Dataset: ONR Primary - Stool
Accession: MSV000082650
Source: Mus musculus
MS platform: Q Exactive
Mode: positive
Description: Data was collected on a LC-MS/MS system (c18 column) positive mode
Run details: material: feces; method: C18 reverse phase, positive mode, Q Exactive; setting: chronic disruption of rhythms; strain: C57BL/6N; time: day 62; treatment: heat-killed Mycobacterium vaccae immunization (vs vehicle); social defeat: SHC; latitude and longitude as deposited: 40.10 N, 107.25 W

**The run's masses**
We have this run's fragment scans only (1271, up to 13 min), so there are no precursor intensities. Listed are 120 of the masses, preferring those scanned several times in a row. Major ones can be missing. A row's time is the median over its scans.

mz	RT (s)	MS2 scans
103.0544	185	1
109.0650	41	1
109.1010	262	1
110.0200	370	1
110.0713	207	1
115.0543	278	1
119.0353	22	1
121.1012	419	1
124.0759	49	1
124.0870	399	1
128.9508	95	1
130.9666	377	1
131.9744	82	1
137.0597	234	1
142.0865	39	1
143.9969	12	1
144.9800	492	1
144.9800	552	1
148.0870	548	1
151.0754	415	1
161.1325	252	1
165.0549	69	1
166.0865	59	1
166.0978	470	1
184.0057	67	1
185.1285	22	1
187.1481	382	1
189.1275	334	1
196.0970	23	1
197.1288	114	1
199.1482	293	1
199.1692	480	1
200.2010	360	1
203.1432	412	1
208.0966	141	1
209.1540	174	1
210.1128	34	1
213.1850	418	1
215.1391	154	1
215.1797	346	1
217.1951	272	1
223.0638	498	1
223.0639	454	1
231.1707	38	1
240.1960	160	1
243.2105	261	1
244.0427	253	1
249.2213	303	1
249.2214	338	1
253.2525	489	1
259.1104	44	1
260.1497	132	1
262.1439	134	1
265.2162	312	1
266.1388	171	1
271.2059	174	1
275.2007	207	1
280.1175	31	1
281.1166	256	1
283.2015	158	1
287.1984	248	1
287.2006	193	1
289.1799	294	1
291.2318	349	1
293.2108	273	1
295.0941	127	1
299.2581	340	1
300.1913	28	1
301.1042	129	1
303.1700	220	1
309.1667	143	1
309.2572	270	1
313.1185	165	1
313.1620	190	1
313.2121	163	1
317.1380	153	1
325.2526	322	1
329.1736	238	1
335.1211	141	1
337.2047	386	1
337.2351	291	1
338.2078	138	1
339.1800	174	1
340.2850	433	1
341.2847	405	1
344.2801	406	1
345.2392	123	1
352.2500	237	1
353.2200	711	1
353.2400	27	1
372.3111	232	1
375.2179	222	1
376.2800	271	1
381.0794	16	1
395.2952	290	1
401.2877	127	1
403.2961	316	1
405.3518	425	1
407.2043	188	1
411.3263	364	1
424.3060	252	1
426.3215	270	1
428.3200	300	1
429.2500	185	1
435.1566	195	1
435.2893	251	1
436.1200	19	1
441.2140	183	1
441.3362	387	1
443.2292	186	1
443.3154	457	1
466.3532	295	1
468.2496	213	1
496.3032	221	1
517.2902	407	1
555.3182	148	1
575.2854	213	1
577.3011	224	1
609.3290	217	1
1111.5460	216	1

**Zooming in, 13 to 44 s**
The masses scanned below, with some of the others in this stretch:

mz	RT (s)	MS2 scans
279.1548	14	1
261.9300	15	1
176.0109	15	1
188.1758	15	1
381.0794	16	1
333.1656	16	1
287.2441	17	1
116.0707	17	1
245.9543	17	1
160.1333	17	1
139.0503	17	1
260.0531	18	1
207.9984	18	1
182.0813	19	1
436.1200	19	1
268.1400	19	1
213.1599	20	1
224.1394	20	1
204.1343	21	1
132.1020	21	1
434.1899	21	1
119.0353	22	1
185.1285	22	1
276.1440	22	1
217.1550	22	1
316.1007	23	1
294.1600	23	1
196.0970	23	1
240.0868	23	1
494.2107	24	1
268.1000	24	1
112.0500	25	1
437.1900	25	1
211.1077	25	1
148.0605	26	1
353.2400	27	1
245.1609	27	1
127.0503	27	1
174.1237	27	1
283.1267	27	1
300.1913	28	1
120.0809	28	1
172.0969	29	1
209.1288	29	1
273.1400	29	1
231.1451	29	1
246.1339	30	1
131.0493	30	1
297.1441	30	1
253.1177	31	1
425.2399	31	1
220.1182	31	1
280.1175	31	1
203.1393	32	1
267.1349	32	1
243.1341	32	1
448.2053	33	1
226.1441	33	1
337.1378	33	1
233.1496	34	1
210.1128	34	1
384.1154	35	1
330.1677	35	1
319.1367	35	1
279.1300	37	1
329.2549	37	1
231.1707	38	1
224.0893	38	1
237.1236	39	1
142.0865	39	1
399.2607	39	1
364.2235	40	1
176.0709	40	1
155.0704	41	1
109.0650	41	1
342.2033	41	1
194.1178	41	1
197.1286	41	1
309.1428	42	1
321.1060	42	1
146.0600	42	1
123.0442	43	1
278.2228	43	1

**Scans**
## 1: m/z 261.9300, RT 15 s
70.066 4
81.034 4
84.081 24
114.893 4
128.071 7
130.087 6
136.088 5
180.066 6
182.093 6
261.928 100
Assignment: No annotation.

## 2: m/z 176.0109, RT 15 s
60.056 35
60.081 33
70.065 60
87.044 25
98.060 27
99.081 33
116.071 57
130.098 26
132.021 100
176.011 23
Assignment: Losses from the precursor: CO2 to 132.021. Ion formula probably C7H7KNO2+. Another ion of the same compound would help confirm this.

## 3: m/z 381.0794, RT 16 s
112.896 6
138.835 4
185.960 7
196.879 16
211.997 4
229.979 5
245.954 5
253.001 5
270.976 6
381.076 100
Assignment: Likely inorganic or metal-containing ion.

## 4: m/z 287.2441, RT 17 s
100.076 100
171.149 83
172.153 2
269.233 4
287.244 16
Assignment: Likely N1,N12-Diacetylspermine, CC(=O)NCCCNCCCCNCCCNC(C)=O (C14H30N4O2, [M+H]+). Class: Carboximidic acids and derivatives.
Structure candidates for C14H30N4O2 [M+H]+, most likely first:
- N1,N12-Diacetylspermine, CC(=O)NCCCNCCCCNCCCNC(C)=O: 73%
- other: 27%

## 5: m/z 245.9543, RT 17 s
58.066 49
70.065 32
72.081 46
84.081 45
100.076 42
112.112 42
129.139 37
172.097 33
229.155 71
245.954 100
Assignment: Unassigned.

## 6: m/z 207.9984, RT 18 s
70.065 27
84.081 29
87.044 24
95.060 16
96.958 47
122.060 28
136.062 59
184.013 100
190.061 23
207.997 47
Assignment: Unknown.

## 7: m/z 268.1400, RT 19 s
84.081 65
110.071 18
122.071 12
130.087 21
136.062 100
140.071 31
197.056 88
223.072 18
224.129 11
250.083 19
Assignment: By mass alone: 136.062 C5H6N5+, 130.087 C6H12NO2+, 122.071 C6H8N3+, 110.071 C5H8N3+, 84.081 C5H10N+. Commonly read as 136.062 (protonated adenine), 110.071 (histidine immonium), 84.081 (lysine or pipecolate immonium), though other structures fit.

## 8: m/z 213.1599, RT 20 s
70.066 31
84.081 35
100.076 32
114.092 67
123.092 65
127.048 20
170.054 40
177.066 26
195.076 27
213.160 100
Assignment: Ion formula probably C11H21N2O2+.

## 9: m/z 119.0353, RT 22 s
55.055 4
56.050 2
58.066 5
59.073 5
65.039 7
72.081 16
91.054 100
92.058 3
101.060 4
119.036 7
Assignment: Ion formula C5H3N4+; adduct and structure open. Another ion of the same compound would help confirm this. Some main peaks are unassigned, so the spectrum may be mixed.

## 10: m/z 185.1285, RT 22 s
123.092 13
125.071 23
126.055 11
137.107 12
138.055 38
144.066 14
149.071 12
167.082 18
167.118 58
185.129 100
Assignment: Losses from the precursor: H2O to 167.118, C3H9N to 126.055. Ion formula probably C9H17N2O2+.

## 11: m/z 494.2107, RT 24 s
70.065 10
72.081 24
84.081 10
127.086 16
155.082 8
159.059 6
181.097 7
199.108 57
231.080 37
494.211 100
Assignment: By mass alone: 155.082 C7H11N2O2+, 127.086 C6H11N2O+, 84.081 C5H10N+, 72.081 C4H10N+, 70.065 C4H8N+. Commonly read as 84.081 (lysine or pipecolate immonium), 70.065 (proline immonium), though other structures fit.

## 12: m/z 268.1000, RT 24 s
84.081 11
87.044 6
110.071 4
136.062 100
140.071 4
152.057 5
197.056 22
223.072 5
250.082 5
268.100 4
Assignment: By mass alone: 87.044 C4H7O2+, 84.081 C5H10N+.

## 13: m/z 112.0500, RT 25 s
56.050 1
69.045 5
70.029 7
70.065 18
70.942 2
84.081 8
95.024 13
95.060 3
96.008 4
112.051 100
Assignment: Losses from the precursor: NH3 to 95.024, HNCO to 69.045. Ion formula C4H6N3O+; adduct and structure open.

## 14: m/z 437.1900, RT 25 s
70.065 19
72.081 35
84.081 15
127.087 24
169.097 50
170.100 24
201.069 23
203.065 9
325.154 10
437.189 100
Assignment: By mass alone: 169.097 C8H13N2O2+, 127.087 C6H11N2O+, 84.081 C5H10N+, 72.081 C4H10N+, 70.065 C4H8N+. Commonly read as 84.081 (lysine or pipecolate immonium), 70.065 (proline immonium), though other structures fit. Candidate ion formulas, none certain: C25H29N2O3S+, score 0.42.

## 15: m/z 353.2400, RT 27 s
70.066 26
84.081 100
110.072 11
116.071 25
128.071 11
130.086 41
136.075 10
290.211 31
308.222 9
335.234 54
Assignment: By mass alone: 130.086 C6H12NO2+, 116.071 C5H10NO2+, 110.072 C5H8N3+, 84.081 C5H10N+, 70.066 C4H8N+. Commonly read as 84.081 (lysine or pipecolate immonium), 70.066 (proline immonium), though other structures fit.

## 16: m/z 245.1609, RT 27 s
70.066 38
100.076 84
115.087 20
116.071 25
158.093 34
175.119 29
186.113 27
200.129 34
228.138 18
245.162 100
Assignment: Tentatively C4:0 N-Acyl Arginine, CCCC(=O)NC(CCCNC(=N)N)C(=O)O or a related isomer (C10H20N4O3, [M+H]+). The candidate was generated in silico.

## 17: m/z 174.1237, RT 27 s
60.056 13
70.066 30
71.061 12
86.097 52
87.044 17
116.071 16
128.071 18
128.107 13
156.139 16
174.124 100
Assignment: Ion C7H16N3O2+, likely [M+H]+ of C7H15N3O2; structure open.

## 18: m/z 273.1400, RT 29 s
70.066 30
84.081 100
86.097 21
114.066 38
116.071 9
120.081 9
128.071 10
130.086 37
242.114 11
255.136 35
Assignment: By mass alone: 130.086 C6H12NO2+, 114.066 C4H8N3O+, 86.097 C5H12N+, 84.081 C5H10N+, 70.066 C4H8N+. Commonly read as 86.097 (leucine or isoleucine immonium), 84.081 (lysine or pipecolate immonium), 70.066 (proline immonium), though other structures fit.

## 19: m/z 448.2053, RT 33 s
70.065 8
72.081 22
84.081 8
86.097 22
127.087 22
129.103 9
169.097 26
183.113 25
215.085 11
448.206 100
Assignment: By mass alone: 129.103 C6H13N2O+, 127.087 C6H11N2O+, 86.097 C5H12N+, 72.081 C4H10N+, 70.065 C4H8N+. Commonly read as 86.097 (leucine or isoleucine immonium), 70.065 (proline immonium), though other structures fit. Candidate ion formulas, none certain: C26H30N3O2S+, score 0.55; C20H31N3NaO7+, score 0.13. Top candidate: [M+H]+ of C26H29N3O2S.

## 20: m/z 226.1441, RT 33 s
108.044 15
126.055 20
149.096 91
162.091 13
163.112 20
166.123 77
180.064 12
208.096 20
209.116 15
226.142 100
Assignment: Losses from the precursor: C2H4O2 to 166.123. By mass alone: 166.123 C10H16NO+, 163.112 C11H15O+, 149.096 C10H13O+, 126.055 C6H8NO2+, 108.044 C6H6NO+. Candidate ion formulas, none certain: C12H20NO3+, score 0.86. Top candidate: [M+H]+ of C12H19NO3.

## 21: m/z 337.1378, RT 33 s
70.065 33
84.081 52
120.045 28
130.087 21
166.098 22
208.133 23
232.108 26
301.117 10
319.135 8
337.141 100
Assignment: Losses from the precursor: 2 H2O to 301.117. By mass alone: 166.098 C8H12N3O+, 130.087 C6H12NO2+, 84.081 C5H10N+, 70.065 C4H8N+. Commonly read as 84.081 (lysine or pipecolate immonium), 70.065 (proline immonium), though other structures fit.

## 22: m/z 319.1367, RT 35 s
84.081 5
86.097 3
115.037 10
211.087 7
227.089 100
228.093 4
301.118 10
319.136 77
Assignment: Candidate ion formulas, none certain: C12H24NaO8+, score 0.10.

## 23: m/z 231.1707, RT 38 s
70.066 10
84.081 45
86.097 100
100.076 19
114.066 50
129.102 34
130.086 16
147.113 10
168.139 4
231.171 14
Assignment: Ion C11H23N2O3+, likely [M+H]+ of C11H22N2O3; structure open. Class: Carboxylic acids and derivatives.

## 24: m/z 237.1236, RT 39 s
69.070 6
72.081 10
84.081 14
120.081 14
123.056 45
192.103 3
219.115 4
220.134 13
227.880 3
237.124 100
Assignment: Ion C12H17N2O3+, likely [M+H]+ of C12H16N2O3; structure open.

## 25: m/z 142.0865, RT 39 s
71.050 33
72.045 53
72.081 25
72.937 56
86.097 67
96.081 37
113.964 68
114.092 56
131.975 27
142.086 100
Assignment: Losses from the precursor: CO to 114.092, CH2O2 to 96.081. Ion formula C7H12NO2+; adduct and structure open.

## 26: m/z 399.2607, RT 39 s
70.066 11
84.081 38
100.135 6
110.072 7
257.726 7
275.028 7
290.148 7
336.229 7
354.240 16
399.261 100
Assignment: Losses from the precursor: CH3NO to 354.240. By mass alone: 110.072 C5H8N3+, 84.081 C5H10N+, 70.066 C4H8N+. Commonly read as 110.072 (histidine immonium), 84.081 (lysine or pipecolate immonium), 70.066 (proline immonium), though other structures fit. Candidate ion formulas, none certain: C19H35N4O5+, score 0.31.

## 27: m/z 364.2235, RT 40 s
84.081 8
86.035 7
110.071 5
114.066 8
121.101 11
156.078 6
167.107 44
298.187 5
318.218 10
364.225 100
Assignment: Losses from the precursor: CH2O2 to 318.218. Ion formula probably C19H30N3O4+. This scan alone may not settle the call.

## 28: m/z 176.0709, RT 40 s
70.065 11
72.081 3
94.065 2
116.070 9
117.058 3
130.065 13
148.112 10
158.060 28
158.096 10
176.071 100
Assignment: Losses from the precursor: H2O to 158.060, CH2O2 to 130.065. Ion C10H10NO2+, likely [M+H]+ of C10H9NO2; structure open.

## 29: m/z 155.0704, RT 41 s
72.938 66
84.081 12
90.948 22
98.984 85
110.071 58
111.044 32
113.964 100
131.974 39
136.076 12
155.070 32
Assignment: By mass alone: 111.044 C6H7O2+, 110.071 C5H8N3+. Commonly read as 110.071 (histidine immonium), though other structures fit.

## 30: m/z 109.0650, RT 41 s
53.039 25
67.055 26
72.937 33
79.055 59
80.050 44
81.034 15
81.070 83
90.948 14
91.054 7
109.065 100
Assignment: Ion C7H9O+, likely [M+H]+ of C7H8O; structure open.
Structure candidates for C7H8O [M+H]+, most likely first:
- 2-Allylfuran, C=CCc1ccco1: 6%
- 3-prop-2-enylfuran, C=CCc1ccoc1: 4%
- other: 90%

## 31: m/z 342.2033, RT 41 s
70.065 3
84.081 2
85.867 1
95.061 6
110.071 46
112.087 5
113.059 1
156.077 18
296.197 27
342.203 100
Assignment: Ion C16H28N3O5+, likely [M+H]+ of C16H27N3O5; structure open. Class: Carboxylic acids and derivatives.
Structure candidates for C16H27N3O5 [M+H]+, most likely first:
- O=C(CC(O)CCCCCCCO)NC(Cc1cnc[nH]1)C(=O)O (in silico): 16%
- other: 84%

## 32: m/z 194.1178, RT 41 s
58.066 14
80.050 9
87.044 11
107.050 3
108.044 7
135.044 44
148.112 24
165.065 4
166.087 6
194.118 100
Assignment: Ion C11H16NO2+, likely [M+H]+ of C11H15NO2; structure open. Class: Carboxylic acids and derivatives.
Structure candidates for C11H15NO2 [M+H]+, most likely first:
- 2-phenyl-2-(propylamino)acetic acid, CCCNC(C(=O)O)c1ccccc1: 22%
- 2-phenyl-2-(propan-2-ylamino)acetic acid, CC(C)NC(C(=O)O)c1ccccc1: 6%
- other: 72%

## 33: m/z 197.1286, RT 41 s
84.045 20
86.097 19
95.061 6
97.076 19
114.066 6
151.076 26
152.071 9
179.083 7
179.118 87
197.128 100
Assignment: Ion formula C10H17N2O2+; adduct and structure open.

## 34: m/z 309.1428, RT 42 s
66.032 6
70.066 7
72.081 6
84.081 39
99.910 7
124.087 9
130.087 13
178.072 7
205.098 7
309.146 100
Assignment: By mass alone: 130.087 C6H12NO2+, 124.087 C6H10N3+, 84.081 C5H10N+, 72.081 C4H10N+, 70.066 C4H8N+. Commonly read as 84.081 (lysine or pipecolate immonium), 70.066 (proline immonium), though other structures fit.

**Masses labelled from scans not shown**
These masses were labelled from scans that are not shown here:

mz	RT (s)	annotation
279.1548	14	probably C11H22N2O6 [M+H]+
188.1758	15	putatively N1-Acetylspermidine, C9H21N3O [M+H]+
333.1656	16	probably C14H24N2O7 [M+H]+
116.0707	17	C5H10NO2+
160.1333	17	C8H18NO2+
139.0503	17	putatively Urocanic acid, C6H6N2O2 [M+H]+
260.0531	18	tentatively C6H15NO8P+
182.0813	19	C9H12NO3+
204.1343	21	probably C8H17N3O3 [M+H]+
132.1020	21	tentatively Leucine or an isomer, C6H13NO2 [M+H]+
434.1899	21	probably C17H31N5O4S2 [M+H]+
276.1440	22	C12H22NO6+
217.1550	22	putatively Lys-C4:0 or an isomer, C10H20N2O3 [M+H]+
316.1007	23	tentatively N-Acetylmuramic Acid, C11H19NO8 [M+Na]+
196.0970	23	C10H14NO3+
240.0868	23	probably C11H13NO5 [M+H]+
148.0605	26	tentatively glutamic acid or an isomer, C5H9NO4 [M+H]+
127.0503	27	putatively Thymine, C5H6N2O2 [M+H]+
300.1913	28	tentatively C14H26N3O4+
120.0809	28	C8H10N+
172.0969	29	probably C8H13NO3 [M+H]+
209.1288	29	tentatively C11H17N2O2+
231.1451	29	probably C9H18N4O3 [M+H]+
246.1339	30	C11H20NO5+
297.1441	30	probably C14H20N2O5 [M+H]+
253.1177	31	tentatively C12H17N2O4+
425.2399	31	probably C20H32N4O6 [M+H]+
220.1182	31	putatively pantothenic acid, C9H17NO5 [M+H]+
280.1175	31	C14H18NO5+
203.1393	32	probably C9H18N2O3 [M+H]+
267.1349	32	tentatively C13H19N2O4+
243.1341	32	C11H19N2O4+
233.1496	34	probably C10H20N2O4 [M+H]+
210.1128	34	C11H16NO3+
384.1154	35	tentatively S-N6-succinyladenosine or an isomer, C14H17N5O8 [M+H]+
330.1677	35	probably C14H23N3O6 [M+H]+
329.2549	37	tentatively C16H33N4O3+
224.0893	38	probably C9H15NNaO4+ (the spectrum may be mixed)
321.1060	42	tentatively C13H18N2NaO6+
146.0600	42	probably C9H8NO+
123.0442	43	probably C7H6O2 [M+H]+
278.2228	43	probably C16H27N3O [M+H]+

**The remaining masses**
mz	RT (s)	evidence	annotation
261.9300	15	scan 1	unlabelled
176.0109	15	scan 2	tentatively C7H7KNO2+
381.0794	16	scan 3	probably an inorganic or metal-containing ion
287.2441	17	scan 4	likely N1,N12-Diacetylspermine, C14H30N4O2 [M+H]+
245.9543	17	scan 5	unlabelled
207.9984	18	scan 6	unlabelled
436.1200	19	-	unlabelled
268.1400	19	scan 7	unlabelled
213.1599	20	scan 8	tentatively C11H21N2O2+
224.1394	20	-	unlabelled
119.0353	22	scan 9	probably C5H3N4+ (the spectrum may be mixed)
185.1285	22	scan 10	tentatively C9H17N2O2+
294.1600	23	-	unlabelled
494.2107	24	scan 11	unlabelled
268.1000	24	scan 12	unlabelled
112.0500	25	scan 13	probably C4H6N3O+
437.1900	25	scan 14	unlabelled
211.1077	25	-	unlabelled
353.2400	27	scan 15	unlabelled
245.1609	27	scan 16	tentatively C4:0 N-Acyl Arginine or an isomer, C10H20N4O3 [M+H]+
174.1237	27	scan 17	probably C7H15N3O2 [M+H]+
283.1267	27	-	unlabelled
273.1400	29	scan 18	unlabelled
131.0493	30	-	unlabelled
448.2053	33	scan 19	unlabelled
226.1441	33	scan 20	unlabelled
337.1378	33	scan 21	unlabelled
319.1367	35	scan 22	unlabelled
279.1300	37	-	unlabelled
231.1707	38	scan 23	probably C11H22N2O3 [M+H]+
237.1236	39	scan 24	probably C12H16N2O3 [M+H]+
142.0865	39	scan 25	C7H12NO2+
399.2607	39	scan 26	unlabelled
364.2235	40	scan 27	tentatively C19H30N3O4+
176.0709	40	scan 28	probably C10H9NO2 [M+H]+
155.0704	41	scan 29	unlabelled
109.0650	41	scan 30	probably C7H8O [M+H]+
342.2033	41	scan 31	probably C16H27N3O5 [M+H]+
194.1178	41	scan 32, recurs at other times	probably C11H15NO2 [M+H]+ (perhaps background, or a peak's tail)
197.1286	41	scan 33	C10H17N2O2+
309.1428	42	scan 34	unlabelled